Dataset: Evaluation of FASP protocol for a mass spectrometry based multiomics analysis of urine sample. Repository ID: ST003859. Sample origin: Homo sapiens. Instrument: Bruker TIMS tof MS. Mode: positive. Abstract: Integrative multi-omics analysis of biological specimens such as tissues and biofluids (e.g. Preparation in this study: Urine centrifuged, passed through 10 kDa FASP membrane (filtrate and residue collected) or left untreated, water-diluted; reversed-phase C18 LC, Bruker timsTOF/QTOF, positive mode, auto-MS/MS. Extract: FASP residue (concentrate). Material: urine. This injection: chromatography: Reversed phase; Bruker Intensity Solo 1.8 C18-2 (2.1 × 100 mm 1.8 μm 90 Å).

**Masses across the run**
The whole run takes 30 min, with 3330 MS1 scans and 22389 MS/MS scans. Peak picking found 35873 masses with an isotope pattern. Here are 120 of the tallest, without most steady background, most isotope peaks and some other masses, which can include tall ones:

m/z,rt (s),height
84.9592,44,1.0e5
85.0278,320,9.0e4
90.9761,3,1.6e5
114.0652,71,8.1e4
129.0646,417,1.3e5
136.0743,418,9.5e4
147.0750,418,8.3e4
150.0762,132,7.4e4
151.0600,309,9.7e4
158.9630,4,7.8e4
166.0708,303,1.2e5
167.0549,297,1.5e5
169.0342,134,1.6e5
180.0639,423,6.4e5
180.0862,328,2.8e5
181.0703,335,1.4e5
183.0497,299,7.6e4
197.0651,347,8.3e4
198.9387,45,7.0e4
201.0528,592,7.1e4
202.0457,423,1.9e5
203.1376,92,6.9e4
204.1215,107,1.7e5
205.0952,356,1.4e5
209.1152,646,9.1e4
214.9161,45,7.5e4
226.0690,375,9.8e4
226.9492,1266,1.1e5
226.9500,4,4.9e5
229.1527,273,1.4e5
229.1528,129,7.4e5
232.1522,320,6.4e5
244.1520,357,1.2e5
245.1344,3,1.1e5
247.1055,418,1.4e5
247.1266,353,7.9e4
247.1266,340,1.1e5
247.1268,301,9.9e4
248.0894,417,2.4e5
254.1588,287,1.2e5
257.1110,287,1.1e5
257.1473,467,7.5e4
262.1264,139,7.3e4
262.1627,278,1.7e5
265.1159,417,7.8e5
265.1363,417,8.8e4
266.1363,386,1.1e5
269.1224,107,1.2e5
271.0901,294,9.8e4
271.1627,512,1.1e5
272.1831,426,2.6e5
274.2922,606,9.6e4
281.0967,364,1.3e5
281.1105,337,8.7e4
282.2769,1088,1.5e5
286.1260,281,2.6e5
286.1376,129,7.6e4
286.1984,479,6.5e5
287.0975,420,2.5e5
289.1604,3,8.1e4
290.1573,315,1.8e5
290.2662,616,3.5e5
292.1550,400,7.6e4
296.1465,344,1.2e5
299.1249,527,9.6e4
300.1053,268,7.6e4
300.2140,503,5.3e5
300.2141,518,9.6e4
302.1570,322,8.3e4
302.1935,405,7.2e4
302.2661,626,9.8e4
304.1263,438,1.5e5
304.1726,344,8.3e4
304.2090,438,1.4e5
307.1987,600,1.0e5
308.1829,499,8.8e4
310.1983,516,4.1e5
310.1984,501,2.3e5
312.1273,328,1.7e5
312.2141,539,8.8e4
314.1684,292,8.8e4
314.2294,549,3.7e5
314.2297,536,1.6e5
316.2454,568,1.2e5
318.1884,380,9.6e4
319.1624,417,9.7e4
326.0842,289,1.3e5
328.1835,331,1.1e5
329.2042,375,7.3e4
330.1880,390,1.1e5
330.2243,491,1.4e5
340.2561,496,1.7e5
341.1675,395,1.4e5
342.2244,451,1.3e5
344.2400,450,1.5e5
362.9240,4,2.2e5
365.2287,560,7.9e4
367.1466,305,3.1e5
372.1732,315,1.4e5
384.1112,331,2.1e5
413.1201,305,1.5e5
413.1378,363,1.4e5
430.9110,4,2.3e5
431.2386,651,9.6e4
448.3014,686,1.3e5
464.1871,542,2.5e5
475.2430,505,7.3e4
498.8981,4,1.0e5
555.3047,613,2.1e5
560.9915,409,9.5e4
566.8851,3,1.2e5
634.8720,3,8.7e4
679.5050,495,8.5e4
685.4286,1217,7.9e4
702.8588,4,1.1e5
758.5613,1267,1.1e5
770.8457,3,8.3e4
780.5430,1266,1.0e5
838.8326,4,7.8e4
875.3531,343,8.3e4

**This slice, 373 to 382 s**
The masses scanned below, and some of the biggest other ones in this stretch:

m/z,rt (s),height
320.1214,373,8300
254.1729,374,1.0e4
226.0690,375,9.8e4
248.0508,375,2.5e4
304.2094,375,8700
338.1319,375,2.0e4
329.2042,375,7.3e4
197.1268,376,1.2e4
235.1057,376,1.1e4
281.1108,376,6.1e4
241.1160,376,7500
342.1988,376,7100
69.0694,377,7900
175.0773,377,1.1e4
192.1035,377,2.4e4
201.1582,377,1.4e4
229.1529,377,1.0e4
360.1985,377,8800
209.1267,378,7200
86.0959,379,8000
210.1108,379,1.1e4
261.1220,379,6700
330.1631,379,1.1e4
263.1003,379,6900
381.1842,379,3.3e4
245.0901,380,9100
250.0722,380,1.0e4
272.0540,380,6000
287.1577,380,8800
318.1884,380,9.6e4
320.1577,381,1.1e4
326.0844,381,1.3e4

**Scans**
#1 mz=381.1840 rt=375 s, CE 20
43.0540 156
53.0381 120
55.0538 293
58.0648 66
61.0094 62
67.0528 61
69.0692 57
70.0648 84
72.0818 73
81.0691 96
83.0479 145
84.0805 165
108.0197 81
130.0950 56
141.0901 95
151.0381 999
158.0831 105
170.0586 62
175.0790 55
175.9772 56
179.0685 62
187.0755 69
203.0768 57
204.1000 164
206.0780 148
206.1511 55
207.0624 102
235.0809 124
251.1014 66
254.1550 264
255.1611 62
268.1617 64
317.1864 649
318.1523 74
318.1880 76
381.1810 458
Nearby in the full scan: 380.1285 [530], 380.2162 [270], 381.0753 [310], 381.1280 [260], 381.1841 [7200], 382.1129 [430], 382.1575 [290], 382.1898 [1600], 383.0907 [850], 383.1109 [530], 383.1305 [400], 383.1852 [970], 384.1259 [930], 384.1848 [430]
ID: Ranked ion formulas (unconfirmed): C16H33N2O4S2+ 0.66. Top candidate: [M+H]+ of C16H32N2O4S2. Assuming C16H33N2O4S2+: fragments: 318.1523 C15H28NO2S2+, 317.1864 C15H29N2O3S+, 254.1550 C14H24NOS+, 235.0809 C10H19O2S2+, 204.1000 C12H14NO2+, 179.0685 C10H11O3+, 170.0586 C11H8NO+, 151.0381 C8H7O3+, 141.0901 C8H13O2+, 84.0805 C5H10N+, 83.0479 C5H7O+, 81.0691 C6H9+, 70.0648 C4H8N+, 69.0692 C5H9+, 67.0528 C5H7+, 61.0094 C2H5S+, 58.0648 C3H8N+, 55.0538 C4H7+, 53.0381 C4H5+, 43.0540 C3H7+.

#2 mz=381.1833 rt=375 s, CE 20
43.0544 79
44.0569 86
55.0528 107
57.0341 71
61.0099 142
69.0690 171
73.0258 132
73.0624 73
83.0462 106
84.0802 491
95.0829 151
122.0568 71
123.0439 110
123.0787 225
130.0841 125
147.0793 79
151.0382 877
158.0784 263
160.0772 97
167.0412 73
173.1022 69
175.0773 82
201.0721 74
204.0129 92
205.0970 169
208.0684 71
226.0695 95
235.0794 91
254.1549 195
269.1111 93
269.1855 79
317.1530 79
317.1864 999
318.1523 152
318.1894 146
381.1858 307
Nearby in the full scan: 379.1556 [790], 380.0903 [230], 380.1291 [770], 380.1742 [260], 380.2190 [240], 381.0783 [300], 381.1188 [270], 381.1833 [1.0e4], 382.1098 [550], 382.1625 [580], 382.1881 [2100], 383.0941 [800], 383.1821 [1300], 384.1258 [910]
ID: Small ions: 173.1022 C6H13N4O2+, 84.0802 C5H10N+, 69.0690 C5H9+, 43.0544 C3H7+. Often a marker: 84.0802 (lysine or pipecolate immonium); isomers are possible.

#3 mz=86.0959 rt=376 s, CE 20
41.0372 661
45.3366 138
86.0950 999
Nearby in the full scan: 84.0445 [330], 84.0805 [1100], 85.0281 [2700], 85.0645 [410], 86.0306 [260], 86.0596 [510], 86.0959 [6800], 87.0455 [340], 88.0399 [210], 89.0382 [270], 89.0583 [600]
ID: Ion formula C5H12N+; adduct and structure open. A better scan would help confirm this.

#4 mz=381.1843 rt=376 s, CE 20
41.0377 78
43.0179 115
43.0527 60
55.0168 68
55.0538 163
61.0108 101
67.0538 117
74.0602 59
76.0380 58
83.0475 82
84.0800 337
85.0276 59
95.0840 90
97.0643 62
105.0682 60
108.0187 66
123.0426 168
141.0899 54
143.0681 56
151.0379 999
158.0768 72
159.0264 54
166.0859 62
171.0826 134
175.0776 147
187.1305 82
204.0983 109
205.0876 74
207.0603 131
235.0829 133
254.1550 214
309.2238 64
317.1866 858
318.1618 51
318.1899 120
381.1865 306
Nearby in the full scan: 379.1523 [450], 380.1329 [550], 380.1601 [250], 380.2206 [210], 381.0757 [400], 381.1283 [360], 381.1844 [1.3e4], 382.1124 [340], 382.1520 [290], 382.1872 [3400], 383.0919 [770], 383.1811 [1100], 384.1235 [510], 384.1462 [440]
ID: Ranked ion formulas (unconfirmed): C16H33N2O4S2+ 0.68. Top candidate: [M+H]+ of C16H32N2O4S2. Assuming C16H33N2O4S2+: fragments: 317.1866 C15H29N2O3S+, 254.1550 C14H24NOS+, 207.0603 C7H15N2OS2+, 205.0876 C9H17O3S+, 175.0776 C8H15O2S+, 171.0826 C9H15OS+, 166.0859 C9H12NO2+, 151.0379 C8H7O3+, 141.0899 C8H13O2+, 123.0426 C7H7O2+, 105.0682 C8H9+, 97.0643 C6H9O+, 95.0840 C7H11+, 85.0276 C4H5O2+, 84.0800 C5H10N+, 76.0380 C2H6NO2+, 74.0602 C3H8NO+, 67.0538 C5H7+, 61.0108 C2H5S+, 55.0538 C4H7+, 55.0168 C3H3O+, 43.0179 C2H3O+, 41.0377 C3H5+.

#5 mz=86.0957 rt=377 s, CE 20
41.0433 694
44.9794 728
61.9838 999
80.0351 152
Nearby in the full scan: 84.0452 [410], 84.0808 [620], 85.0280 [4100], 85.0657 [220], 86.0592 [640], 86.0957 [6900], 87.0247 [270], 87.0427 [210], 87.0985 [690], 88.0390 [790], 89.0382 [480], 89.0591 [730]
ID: Ion formula C5H12N+; adduct and structure open. A better scan would help confirm this. Some main peaks are unassigned, so the spectrum may be mixed.

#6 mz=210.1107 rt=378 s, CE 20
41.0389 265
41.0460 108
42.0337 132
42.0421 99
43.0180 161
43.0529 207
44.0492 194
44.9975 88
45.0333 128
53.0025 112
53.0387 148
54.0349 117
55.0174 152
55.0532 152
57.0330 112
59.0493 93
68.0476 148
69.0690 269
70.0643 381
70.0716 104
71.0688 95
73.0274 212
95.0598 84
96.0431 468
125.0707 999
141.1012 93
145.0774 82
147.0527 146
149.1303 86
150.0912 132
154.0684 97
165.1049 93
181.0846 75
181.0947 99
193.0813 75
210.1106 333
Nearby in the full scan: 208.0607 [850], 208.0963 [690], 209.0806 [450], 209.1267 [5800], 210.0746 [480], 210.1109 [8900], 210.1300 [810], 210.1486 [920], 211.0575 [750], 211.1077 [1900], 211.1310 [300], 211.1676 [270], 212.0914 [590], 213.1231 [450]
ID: Best ion formula, uncertain: C11H16NO3+. (p = 0.81).
Peak assignments: 210.1106 C11H16NO3+ (precursor) | 181.0846 C10H13O3+ (loss of CH3N) | 150.0912 C9H12NO+ (loss of C2H4O2) | 96.0431 C5H6NO+ (loss of C6H10O2) | 73.0274 C3H5O2+ (loss of C8H11NO) | 70.0643 C4H8N+ (loss of C7H8O3) | 69.0690 C5H9+ (loss of C6H7NO3) | 59.0493 C3H7O+ (loss of C8H9NO2) | 57.0330 C3H5O+ (loss of C8H11NO2) | 55.0532 C4H7+ (loss of C7H9NO3) | 55.0174 C3H3O+ (loss of C8H13NO2) | 53.0387 C4H5+ (loss of C7H11NO3) | 53.0025 C3HO+ (loss of C8H15NO2) | 45.0333 C2H5O+ (loss of C9H11NO2) | 44.9975 CHO2+ (loss of C10H15NO) | 44.0492 C2H6N+ (loss of C9H10O3) | 43.0529 C3H7+ (loss of C8H9NO3) | 43.0180 C2H3O+ (loss of C9H13NO2) | 42.0337 C2H4N+ (loss of C9H12O3) | 41.0389 C3H5+ (loss of C8H11NO3)

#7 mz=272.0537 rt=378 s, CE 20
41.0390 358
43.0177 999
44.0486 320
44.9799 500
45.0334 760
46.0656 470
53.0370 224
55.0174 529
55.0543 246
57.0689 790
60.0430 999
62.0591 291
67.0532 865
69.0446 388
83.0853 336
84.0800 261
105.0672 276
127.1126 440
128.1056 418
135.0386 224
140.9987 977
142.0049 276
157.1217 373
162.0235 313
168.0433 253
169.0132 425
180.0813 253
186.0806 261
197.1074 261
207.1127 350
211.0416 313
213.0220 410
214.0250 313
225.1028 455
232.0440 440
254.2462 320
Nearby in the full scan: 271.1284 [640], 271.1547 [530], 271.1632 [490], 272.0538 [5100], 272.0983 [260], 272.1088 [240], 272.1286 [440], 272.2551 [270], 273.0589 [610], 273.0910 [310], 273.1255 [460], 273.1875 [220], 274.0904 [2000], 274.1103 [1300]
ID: Small ions: 84.0800 C5H10N+, 69.0446 C3H5N2+, 67.0532 C5H7+, 62.0591 C2H8NO+, 57.0689 C4H9+, 55.0543 C4H7+, 55.0174 C3H3O+, 45.0334 C2H5O+, 44.0486 C2H6N+, 43.0177 C2H3O+. Often a marker: 84.0800 (lysine or pipecolate immonium); isomers are possible.

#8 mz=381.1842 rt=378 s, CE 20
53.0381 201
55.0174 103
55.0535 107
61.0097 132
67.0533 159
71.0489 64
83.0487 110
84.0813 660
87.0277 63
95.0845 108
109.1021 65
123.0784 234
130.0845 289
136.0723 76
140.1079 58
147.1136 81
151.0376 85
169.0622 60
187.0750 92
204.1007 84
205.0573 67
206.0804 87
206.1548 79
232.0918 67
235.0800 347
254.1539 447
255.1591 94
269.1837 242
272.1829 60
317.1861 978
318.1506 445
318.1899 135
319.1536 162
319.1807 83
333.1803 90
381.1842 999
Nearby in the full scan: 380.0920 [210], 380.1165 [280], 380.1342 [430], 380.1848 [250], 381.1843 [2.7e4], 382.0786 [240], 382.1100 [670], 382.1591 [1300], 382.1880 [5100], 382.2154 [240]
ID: Small ions: 95.0845 C7H11+, 83.0487 C5H7O+, 71.0489 C4H7O+, 67.0533 C5H7+, 55.0535 C4H7+, 55.0174 C3H3O+, 53.0381 C4H5+.

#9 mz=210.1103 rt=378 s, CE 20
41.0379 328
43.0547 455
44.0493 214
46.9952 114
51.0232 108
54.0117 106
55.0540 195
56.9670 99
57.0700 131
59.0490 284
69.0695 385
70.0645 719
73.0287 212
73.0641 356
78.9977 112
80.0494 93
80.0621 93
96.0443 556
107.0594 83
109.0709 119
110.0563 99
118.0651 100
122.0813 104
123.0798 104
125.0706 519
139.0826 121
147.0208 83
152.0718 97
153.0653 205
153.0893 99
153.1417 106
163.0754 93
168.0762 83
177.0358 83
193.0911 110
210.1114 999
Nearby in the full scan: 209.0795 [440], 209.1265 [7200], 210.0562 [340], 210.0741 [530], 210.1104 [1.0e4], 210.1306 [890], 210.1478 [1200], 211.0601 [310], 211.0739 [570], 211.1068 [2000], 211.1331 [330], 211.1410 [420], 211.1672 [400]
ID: Best ion formula, uncertain: C11H16NO3+. (p = 0.81).
Peak assignments: 210.1114 C11H16NO3+ (precursor) | 168.0762 C9H12O3+• | 153.0893 C9H13O2+ (loss of C2H3NO) | 123.0798 C8H11O+ (loss of C3H5NO2) | 118.0651 C8H8N+ (loss of C3H8O3) | 96.0443 C5H6NO+ (loss of C6H10O2) | 80.0494 C5H6N+ (loss of C6H10O3) | 73.0641 C4H9O+ (loss of C7H7NO2) | 73.0287 C3H5O2+ (loss of C8H11NO) | 70.0645 C4H8N+ (loss of C7H8O3) | 69.0695 C5H9+ (loss of C6H7NO3) | 59.0490 C3H7O+ (loss of C8H9NO2) | 57.0700 C4H9+ (loss of C7H7NO3) | 55.0540 C4H7+ (loss of C7H9NO3) | 51.0232 C4H3+ (loss of C7H13NO3) | 44.0493 C2H6N+ (loss of C9H10O3) | 43.0547 C3H7+ (loss of C8H9NO3) | 41.0379 C3H5+ (loss of C8H11NO3)

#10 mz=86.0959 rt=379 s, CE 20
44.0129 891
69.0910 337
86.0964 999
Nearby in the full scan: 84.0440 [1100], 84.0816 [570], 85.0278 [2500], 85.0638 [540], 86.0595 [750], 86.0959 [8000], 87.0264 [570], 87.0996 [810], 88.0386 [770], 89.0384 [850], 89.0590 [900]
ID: Ion formula C5H12N+; adduct and structure open. A better scan would help confirm this.

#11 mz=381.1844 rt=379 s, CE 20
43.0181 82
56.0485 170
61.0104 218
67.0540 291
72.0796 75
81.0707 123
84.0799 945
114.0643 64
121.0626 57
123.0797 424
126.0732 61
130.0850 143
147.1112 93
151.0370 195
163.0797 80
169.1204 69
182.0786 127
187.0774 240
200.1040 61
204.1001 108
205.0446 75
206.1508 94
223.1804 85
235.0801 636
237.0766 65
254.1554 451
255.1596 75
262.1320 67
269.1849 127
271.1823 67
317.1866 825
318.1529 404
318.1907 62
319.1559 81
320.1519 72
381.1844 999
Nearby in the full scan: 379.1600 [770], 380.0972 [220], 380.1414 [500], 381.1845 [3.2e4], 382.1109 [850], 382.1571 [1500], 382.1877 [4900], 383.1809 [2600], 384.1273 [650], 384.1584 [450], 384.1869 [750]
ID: Small ions: 130.0850 C6H12NO2+, 123.0797 C8H11O+, 84.0799 C5H10N+, 67.0540 C5H7+, 43.0181 C2H3O+. Often a marker: 84.0799 (lysine or pipecolate immonium); isomers are possible.

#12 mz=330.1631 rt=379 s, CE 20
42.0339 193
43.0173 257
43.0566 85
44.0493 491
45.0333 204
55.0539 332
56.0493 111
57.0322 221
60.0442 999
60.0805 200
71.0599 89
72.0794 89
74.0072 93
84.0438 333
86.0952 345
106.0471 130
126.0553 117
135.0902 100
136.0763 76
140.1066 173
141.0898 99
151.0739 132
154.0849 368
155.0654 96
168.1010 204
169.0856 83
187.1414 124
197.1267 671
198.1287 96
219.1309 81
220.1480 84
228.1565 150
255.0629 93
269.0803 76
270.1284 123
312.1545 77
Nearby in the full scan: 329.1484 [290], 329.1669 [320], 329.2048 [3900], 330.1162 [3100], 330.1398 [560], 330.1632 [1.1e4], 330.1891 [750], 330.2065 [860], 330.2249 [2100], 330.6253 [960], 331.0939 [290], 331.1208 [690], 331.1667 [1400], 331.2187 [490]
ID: Best ion formula, uncertain: C14H24N3O6+. The call may need more than this one scan. (p = 0.76).
Peak assignments: 197.1267 C10H17N2O2+ (loss of C4H7NO4) | 169.0856 C9H13O3+ (loss of C5H11N3O3) | 168.1010 C9H14NO2+ (loss of C5H10N2O4) | 155.0654 C3H11N2O5+ (loss of C11H13NO) | 154.0849 C8H12NO2+ (loss of C6H12N2O4) | 151.0739 C9H11O2+ (loss of C5H13N3O4) | 141.0898 C8H13O2+ (loss of C6H11N3O4) | 140.1066 C8H14NO+ (loss of C6H10N2O5) | 135.0902 C8H11N2+ (loss of C6H13NO6) | 86.0952 C5H12N+ | 84.0438 C4H6NO+ | 72.0794 C4H10N+ | 71.0599 C3H7N2+ | 60.0805 C3H10N+ | 60.0442 C2H6NO+ | 57.0322 C3H5O+ | 56.0493 C3H6N+ | 55.0539 C4H7+ | 45.0333 C2H5O+ | 44.0493 C2H6N+ | 43.0173 C2H3O+ | 42.0339 C2H4N+
Possible structures for C14H23N3O6 [M+H]+ (probability): 0.52 Asp-Pro-Val, CC(C)C(NC(=O)C1CCCN1C(=O)C(N)CC(=O)O)C(=O)O | 0.48 something else

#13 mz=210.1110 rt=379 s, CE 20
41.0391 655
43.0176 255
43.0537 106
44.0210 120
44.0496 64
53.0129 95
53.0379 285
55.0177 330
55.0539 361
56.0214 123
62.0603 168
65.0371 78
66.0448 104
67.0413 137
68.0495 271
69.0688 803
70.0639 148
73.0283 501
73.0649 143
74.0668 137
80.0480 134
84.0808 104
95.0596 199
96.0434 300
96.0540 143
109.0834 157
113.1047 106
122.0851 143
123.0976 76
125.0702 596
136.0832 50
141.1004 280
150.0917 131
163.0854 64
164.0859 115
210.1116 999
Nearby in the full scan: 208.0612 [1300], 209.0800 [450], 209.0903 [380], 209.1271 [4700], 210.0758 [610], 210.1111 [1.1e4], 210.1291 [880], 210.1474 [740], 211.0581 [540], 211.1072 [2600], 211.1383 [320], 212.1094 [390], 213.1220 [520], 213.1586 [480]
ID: Best ion formula, uncertain: C11H16NO3+. (p = 0.54).
Peak assignments: 210.1116 C11H16NO3+ (precursor) | 96.0434 C5H6NO+ (loss of C6H10O2) | 84.0808 C5H10N+ (loss of C6H6O3) | 80.0480 C5H6N+ (loss of C6H10O3) | 73.0649 C4H9O+ (loss of C7H7NO2) | 73.0283 C3H5O2+ (loss of C8H11NO) | 70.0639 C4H8N+ (loss of C7H8O3) | 69.0688 C5H9+ (loss of C6H7NO3) | 68.0495 C4H6N+ (loss of C7H10O3) | 62.0603 C2H8NO+ (loss of C9H8O2) | 55.0539 C4H7+ (loss of C7H9NO3) | 55.0177 C3H3O+ (loss of C8H13NO2) | 53.0379 C4H5+ (loss of C7H11NO3) | 44.0496 C2H6N+ (loss of C9H10O3) | 43.0537 C3H7+ (loss of C8H9NO3) | 43.0176 C2H3O+ (loss of C9H13NO2) | 41.0391 C3H5+ (loss of C8H11NO3)

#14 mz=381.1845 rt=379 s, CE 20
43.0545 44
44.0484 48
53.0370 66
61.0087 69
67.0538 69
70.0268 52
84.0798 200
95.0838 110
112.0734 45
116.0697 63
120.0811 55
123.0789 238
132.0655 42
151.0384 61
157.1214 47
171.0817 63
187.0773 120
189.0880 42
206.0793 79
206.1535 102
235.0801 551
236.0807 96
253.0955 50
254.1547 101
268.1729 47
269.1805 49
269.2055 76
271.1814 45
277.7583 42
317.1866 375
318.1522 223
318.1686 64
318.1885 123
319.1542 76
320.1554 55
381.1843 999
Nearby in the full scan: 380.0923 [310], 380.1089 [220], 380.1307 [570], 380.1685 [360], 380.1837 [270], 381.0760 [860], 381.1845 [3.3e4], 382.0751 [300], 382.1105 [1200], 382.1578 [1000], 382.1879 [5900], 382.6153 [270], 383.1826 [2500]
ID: Small ions: 157.1214 C9H17O2+, 116.0697 C5H10NO2+, 84.0798 C5H10N+, 67.0538 C5H7+. Often a marker: 84.0798 (lysine or pipecolate immonium); isomers are possible.

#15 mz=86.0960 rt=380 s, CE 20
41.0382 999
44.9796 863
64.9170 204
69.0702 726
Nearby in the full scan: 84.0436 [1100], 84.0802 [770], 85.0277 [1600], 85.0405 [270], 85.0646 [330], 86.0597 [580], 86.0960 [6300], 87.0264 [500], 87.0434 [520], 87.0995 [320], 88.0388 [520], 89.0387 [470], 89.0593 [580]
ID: Best ion formula, uncertain: C5H12N+. May be an in-source fragment. (p = 0.64).
Peak assignments: 69.0702 C5H9+ (loss of NH3) | 41.0382 C3H5+ (loss of C2H7N)

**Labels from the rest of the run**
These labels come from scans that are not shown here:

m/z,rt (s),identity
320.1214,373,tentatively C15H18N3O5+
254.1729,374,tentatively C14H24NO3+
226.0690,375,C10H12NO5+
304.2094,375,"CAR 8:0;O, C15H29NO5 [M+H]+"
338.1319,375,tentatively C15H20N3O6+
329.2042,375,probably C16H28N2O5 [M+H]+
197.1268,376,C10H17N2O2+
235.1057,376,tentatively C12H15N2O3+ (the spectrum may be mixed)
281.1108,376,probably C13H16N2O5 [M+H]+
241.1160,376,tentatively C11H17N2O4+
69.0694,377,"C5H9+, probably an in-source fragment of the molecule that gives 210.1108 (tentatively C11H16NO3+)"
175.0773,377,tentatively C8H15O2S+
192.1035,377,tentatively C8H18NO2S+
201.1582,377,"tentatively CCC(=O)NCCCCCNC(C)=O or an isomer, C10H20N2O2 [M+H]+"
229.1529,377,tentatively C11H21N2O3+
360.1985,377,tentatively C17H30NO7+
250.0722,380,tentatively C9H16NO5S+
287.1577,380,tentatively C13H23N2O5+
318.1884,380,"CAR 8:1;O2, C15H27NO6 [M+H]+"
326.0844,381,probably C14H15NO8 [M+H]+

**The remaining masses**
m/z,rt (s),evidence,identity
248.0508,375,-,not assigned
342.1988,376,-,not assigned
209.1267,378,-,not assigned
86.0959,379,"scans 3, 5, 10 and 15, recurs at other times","probably C5H12N+ (perhaps background, or a peak's tail)"
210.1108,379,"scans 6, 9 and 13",tentatively C11H16NO3+
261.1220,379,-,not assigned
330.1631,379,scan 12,tentatively C14H24N3O6+
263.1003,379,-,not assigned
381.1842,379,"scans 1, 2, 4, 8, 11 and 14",not assigned
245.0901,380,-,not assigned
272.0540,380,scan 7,not assigned
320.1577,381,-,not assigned